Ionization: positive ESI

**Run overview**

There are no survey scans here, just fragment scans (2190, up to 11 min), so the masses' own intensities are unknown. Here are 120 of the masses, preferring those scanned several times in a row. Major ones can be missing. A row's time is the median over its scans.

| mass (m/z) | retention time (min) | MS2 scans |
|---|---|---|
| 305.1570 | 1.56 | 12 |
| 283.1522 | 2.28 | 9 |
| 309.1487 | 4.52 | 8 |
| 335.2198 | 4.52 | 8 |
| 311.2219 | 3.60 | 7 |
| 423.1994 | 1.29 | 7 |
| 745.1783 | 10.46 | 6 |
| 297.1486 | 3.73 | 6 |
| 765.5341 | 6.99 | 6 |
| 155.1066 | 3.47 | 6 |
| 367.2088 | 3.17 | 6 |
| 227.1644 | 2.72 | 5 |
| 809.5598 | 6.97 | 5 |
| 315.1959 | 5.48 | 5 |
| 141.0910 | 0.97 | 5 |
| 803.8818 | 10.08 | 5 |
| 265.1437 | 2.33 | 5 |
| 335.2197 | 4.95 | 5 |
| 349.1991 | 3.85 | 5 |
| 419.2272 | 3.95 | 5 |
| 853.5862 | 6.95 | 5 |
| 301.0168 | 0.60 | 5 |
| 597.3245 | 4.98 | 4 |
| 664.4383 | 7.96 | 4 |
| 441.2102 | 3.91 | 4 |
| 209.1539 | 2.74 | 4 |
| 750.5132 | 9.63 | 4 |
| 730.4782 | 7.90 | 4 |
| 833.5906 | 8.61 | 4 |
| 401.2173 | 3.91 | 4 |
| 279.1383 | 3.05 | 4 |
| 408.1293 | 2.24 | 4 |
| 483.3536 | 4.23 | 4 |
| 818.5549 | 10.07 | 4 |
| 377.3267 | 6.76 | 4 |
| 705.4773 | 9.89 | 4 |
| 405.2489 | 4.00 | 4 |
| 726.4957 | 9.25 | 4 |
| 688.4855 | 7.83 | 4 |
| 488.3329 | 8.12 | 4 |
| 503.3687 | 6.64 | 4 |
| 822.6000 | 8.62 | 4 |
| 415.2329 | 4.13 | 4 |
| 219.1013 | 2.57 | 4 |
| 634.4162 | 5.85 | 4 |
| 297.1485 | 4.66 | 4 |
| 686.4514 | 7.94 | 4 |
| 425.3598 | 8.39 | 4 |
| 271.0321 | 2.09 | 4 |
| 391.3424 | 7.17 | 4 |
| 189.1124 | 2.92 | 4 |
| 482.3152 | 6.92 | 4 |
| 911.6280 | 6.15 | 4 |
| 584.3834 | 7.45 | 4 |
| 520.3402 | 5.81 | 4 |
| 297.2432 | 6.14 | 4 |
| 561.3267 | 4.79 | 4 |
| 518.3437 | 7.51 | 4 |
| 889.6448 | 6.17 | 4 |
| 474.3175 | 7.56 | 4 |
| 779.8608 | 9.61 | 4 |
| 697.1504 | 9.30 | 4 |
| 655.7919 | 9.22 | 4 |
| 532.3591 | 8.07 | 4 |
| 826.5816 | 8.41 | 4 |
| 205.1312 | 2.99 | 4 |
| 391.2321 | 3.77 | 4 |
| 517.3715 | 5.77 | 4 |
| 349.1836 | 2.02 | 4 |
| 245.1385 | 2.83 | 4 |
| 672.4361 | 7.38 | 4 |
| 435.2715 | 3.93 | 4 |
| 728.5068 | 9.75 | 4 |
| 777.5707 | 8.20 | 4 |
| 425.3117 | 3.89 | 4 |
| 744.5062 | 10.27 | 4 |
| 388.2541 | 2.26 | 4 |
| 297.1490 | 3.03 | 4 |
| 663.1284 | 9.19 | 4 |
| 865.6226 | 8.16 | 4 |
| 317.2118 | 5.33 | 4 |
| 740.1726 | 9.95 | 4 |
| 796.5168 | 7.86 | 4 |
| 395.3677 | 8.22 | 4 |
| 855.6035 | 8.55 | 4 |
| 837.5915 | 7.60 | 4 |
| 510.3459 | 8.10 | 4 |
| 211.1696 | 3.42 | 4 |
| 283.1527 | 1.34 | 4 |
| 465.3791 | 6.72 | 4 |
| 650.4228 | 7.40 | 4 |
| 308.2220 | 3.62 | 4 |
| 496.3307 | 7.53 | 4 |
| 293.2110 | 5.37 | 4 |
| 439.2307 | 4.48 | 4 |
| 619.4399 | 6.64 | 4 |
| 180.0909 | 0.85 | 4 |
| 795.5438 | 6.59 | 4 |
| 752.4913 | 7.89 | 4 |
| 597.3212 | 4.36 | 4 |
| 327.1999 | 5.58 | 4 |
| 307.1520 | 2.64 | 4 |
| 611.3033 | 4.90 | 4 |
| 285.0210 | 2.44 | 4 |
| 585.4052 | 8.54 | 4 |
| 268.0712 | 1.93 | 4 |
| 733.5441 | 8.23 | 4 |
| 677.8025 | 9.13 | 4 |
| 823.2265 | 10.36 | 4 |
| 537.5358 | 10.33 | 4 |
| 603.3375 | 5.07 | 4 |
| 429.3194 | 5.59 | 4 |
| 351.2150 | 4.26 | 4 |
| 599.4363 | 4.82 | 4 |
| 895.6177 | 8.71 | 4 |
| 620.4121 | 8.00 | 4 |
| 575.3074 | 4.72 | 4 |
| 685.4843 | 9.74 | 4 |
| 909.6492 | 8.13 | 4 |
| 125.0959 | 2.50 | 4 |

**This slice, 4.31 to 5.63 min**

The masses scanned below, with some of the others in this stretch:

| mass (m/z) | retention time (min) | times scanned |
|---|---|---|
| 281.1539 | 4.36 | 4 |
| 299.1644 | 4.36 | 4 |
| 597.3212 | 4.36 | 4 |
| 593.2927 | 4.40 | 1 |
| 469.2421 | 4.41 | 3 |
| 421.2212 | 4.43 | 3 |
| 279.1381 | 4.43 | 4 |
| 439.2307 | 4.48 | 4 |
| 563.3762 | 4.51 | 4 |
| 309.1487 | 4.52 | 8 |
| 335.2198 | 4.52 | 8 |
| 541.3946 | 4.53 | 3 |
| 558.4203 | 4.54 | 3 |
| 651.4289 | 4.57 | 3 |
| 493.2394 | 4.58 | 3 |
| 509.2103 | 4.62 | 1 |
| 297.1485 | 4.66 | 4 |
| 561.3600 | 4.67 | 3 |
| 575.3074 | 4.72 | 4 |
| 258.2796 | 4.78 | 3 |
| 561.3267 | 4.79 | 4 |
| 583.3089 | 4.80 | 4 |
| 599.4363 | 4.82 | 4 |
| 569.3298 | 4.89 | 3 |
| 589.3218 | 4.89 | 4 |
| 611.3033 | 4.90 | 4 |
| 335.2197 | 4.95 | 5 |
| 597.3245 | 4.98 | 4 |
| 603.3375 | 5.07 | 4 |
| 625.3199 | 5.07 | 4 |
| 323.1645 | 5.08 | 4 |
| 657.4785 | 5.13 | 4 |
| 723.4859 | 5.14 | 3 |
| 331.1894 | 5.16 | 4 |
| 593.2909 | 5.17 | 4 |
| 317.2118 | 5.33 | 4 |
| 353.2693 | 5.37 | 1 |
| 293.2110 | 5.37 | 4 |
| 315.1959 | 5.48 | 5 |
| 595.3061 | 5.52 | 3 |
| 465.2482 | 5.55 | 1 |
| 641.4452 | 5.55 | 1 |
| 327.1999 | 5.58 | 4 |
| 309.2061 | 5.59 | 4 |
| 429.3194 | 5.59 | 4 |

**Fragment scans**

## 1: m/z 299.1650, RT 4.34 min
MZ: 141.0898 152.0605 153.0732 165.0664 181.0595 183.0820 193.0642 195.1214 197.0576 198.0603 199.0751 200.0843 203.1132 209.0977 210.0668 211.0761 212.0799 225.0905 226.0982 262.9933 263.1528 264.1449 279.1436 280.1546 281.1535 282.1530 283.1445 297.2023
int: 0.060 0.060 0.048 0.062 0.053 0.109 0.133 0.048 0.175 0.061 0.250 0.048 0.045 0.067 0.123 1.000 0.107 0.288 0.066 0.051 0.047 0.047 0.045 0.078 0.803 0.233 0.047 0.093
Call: Tentative composition C19H23O3+. This ion alone may not settle the call.

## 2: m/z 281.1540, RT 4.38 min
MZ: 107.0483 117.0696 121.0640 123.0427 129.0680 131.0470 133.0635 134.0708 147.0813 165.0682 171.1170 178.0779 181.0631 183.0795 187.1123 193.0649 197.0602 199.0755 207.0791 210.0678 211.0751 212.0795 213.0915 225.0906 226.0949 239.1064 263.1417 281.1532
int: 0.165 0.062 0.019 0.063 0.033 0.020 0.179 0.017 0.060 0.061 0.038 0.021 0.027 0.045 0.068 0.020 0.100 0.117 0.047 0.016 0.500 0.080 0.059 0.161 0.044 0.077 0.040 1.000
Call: Likely formula C19H20O2 ([M+H]+, ion C19H21O2+).
Assigned peaks:
281.1532 = precursor
263.1417 = C19H19O+ (loss of H2O)
239.1064 = C16H15O2+ (loss of C3H6)
225.0906 = C15H13O2+ (loss of C4H8)
211.0751 = C14H11O2+ (loss of C5H10)
207.0791 = C15H11O+ (loss of C4H10O)
199.0755 = C13H11O2+ (loss of C6H10)
197.0602 = C13H9O2+ (loss of C6H12)
183.0795 = C13H11O+ (loss of C6H10O)
171.1170 = C13H15+
117.0696 = C9H9+
107.0483 = C7H7O+
Possible structures for C19H20O2 [M+H]+ (probability):
Oc1ccc2cc1Oc1ccc(cc1)CCCC=CCC2 0.38
none of these 0.62

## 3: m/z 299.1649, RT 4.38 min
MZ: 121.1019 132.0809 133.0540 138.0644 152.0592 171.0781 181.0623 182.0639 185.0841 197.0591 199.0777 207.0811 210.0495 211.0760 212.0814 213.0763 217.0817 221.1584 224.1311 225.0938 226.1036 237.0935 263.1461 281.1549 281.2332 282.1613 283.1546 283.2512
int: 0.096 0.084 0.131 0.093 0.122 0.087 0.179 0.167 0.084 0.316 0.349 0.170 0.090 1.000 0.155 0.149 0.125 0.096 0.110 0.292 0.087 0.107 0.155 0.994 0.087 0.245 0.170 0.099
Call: Tentative composition C19H23O3+.

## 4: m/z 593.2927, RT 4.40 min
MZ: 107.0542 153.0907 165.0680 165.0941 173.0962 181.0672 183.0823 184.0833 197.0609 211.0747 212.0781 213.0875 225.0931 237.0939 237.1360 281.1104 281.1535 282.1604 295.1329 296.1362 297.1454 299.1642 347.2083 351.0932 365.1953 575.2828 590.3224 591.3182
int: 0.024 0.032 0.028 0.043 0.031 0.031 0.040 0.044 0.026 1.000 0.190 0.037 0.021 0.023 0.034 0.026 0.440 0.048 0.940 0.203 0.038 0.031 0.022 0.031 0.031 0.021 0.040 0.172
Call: No confident formula. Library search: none.

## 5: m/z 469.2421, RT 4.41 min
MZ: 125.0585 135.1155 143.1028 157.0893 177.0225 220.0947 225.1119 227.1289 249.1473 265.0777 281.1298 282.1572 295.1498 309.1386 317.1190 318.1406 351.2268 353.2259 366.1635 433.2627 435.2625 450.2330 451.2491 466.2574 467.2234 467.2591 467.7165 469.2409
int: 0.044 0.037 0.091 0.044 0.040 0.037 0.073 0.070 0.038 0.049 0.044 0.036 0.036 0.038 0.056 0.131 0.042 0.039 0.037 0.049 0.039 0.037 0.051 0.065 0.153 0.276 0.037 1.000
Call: Tentative composition C23H34N4NaO5+. This ion alone may not settle the call.

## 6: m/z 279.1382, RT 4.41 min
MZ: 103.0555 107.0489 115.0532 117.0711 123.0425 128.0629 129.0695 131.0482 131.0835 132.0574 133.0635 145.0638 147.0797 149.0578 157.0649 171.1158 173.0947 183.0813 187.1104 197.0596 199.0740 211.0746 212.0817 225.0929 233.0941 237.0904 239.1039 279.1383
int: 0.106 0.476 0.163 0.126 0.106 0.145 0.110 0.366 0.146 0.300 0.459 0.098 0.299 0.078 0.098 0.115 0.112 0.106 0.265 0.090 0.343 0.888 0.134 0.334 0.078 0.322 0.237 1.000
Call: Tentative composition C19H19O2+.
Assigned peaks:
279.1383 = precursor
237.0904 = C16H13O2+ (loss of C3H6)
212.0817 = C14H12O2+•
211.0746 = C14H11O2+ (loss of C5H8)
199.0740 = C13H11O2+ (loss of C6H8)
197.0596 = C13H9O2+ (loss of C6H10)
187.1104 = C13H15O+ (loss of C6H4O)
171.1158 = C13H15+
157.0649 = C11H9O+
147.0797 = C10H11O+
145.0638 = C10H9O+
133.0635 = C9H9O+
132.0574 = C9H8O+•
131.0482 = C9H7O+
129.0695 = C10H9+
115.0532 = C9H7+
107.0489 = C7H7O+
Possible structures for C19H18O2 [M+H]+ (probability):
Oc1ccc2cc1Oc1ccc(cc1)CCC=CC=CC2 0.08
3-(4-methoxyphenyl)-5-phenylcyclohex-2-en-1-one, COc1ccc(C2=CC(=O)CC(c3ccccc3)C2)cc1 0.05
3-phenyl-2-(2-prop-2-enoxyphenyl)-2,5-dihydrofuran, C=CCOc1ccccc1C1OCC=C1c1ccccc1 0.04
none of these 0.83

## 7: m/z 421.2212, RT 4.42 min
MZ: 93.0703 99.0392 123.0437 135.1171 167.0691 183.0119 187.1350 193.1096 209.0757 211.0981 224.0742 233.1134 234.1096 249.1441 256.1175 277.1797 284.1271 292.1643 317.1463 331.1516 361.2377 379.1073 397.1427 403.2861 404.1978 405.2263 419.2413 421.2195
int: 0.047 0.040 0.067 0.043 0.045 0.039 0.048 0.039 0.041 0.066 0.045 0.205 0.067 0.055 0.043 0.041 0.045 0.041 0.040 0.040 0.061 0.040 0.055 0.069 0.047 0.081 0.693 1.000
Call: Tentative composition C21H34NaO7+. This scan alone may not settle the call.

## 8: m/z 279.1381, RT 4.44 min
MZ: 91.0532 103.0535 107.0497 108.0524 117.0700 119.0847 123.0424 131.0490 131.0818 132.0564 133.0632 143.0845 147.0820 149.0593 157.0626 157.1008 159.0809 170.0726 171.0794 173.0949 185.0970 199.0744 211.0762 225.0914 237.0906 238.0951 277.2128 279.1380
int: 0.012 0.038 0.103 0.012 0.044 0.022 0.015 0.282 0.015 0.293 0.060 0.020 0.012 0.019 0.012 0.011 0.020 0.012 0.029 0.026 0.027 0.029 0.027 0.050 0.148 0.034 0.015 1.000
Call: Tentative composition C19H19O2+.
Assigned peaks:
279.1380 = precursor
237.0906 = C16H13O2+ (loss of C3H6)
225.0914 = C15H13O2+ (loss of C4H6)
199.0744 = C13H11O2+ (loss of C6H8)
173.0949 = C12H13O+
171.0794 = C12H11O+
159.0809 = C11H11O+
149.0593 = C9H9O2+
143.0845 = C11H11+
132.0564 = C9H8O+•
131.0490 = C9H7O+
119.0847 = C9H11+
117.0700 = C9H9+
107.0497 = C7H7O+
103.0535 = C8H7+
91.0532 = C7H7+

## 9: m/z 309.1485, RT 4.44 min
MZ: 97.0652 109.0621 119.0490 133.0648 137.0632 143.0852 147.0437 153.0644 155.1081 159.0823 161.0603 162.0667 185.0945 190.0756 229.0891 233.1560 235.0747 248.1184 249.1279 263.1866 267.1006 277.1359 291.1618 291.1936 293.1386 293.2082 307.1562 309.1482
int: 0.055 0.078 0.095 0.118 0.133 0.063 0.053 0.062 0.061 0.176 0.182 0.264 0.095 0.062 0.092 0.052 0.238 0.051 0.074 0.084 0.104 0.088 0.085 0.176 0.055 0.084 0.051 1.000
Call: Tentative composition C20H21O3+.

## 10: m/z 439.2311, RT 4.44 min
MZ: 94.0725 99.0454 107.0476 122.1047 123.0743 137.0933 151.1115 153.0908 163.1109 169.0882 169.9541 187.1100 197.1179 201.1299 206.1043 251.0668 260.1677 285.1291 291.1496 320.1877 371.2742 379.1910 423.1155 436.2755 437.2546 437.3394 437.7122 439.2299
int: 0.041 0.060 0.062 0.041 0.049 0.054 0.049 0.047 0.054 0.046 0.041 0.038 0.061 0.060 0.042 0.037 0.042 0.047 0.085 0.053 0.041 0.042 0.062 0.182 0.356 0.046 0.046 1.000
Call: Fragments with one fitting formula: 151.1115 C10H15O+. No confident formula. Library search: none.

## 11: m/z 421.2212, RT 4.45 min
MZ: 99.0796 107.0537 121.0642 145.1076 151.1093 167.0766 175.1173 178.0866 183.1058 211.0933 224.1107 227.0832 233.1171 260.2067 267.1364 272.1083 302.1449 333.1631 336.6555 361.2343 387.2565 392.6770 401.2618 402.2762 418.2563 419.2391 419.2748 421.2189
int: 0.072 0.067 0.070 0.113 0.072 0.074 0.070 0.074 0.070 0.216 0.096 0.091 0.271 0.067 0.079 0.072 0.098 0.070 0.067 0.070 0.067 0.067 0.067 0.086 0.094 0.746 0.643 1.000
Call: Tentative composition C21H34NaO7+. This scan alone may not settle the call.

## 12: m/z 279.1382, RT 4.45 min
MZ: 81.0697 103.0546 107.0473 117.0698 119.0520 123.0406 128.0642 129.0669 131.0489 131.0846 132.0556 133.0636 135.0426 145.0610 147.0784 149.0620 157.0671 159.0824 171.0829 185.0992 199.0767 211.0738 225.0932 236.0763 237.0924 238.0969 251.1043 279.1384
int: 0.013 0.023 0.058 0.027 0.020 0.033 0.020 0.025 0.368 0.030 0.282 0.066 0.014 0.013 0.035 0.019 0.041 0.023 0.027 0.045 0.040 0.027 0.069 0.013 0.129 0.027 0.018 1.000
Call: Tentative composition C19H19O2+. This scan alone may not settle the call.

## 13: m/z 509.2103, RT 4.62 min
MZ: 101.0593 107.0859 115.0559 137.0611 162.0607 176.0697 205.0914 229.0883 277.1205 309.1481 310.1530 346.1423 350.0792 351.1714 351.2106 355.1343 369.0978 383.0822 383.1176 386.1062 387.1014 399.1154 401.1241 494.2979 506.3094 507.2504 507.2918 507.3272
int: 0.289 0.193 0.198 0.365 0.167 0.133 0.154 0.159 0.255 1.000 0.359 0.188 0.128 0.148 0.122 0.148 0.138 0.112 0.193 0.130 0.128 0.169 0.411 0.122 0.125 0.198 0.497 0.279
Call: Fragments with one fitting formula: 107.0859 C8H11+, 101.0593 C5H9O2+. No confident formula. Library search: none.

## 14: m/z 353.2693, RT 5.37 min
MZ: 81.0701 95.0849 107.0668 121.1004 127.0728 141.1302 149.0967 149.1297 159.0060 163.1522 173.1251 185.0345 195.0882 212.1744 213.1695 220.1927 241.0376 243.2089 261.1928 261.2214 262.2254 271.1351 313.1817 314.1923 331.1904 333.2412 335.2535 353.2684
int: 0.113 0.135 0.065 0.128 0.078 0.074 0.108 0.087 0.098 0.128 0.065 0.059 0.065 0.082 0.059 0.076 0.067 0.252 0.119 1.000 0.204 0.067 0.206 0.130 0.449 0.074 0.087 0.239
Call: A weak lead: MG 18:3, C21H36O4, [M+H]+.

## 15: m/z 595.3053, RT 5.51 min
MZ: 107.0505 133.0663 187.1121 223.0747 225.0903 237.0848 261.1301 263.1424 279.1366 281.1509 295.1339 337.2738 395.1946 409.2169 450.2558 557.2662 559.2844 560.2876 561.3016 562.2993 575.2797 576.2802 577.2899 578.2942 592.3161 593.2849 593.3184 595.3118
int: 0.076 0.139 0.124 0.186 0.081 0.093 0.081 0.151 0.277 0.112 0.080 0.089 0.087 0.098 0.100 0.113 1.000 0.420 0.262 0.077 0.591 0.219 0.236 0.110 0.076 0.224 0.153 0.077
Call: Tentative composition C38H43O6+. This scan alone may not settle the call.

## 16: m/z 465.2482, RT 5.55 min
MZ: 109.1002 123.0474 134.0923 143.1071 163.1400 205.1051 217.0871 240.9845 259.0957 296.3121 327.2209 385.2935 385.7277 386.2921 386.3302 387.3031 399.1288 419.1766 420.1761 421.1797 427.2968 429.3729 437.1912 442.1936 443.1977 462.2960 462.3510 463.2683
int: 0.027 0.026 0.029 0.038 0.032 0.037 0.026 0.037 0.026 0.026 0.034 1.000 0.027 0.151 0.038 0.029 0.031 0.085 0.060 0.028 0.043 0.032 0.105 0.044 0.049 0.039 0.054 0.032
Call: Tentative composition C20H42NaO8S+. This scan alone may not settle the call.

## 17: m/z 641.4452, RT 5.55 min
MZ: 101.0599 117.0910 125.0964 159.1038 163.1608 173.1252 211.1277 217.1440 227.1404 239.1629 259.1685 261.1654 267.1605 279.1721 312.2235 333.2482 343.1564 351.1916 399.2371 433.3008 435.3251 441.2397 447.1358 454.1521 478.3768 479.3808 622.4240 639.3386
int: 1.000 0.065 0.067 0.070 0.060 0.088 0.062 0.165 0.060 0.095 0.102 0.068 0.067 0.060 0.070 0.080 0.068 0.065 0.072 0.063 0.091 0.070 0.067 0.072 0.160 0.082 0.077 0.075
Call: The ion is C32H65O12+. This scan alone may not settle the call.
Assigned peaks:
259.1685 = C17H23O2+
239.1629 = C14H23O3+
125.0964 = C8H13O+
117.0910 = C6H13O2+
101.0599 = C5H9O2+

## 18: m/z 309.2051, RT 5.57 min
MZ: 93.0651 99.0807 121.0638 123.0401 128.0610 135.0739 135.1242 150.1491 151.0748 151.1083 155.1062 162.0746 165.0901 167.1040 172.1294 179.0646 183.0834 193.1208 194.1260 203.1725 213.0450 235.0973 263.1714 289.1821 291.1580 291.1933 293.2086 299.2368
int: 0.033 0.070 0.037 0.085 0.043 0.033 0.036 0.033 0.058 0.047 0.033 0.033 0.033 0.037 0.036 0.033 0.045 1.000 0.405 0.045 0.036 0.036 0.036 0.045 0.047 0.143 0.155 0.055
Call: The ion is C18H29O4+. This scan alone may not settle the call.

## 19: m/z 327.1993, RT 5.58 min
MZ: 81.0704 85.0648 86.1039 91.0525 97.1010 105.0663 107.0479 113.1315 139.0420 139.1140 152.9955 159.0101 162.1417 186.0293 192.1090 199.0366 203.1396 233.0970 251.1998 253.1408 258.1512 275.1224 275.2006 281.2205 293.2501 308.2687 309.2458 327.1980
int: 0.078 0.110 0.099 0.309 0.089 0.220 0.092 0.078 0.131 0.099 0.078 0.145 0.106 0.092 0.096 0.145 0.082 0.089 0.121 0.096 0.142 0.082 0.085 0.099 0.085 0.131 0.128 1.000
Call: Tentative composition C18H31O3S+. This scan alone may not settle the call.

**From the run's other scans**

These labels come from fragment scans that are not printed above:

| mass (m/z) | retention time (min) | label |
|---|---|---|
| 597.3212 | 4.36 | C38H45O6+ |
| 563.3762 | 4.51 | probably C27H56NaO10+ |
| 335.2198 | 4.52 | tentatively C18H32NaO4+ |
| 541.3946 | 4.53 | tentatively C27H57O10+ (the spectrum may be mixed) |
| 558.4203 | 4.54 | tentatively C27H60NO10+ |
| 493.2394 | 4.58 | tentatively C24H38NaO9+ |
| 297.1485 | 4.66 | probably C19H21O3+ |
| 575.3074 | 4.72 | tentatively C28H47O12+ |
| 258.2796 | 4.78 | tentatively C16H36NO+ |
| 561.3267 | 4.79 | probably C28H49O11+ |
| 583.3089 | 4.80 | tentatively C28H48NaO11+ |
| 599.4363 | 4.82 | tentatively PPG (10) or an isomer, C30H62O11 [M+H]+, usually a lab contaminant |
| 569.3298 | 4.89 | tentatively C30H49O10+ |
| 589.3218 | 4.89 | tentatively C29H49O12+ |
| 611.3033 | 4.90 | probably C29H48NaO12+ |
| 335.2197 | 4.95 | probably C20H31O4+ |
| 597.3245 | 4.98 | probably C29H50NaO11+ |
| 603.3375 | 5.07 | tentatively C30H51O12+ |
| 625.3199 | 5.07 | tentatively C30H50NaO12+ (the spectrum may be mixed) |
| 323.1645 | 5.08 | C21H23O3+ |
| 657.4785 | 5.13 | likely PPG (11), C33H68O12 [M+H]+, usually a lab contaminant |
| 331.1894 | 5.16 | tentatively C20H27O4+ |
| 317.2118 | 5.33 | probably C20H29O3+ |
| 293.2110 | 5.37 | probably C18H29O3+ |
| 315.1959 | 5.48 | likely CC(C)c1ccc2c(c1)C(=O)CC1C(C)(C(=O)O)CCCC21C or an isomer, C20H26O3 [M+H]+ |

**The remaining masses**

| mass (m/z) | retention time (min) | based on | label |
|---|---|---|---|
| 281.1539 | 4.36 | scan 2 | probably C19H20O2 [M+H]+ |
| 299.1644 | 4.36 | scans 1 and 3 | tentatively C19H23O3+ |
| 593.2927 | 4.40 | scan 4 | no label |
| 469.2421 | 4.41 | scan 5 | tentatively C23H34N4NaO5+ |
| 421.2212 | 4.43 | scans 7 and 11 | tentatively C21H34NaO7+ |
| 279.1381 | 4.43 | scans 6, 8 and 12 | tentatively C19H19O2+ |
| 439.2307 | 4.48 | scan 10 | no label |
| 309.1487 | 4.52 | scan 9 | tentatively C20H21O3+ |
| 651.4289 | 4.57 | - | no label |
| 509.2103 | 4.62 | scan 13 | no label |
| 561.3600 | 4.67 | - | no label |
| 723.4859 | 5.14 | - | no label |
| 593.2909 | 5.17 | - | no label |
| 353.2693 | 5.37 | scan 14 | tentatively MG 18:3, C21H36O4 [M+H]+ |
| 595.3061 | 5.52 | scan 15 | tentatively C38H43O6+ |
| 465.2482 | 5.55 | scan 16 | tentatively C20H42NaO8S+ |
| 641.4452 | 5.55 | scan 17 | probably C32H65O12+ |
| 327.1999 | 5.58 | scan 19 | tentatively C18H31O3S+ |
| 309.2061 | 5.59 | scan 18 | probably C18H29O4+ |
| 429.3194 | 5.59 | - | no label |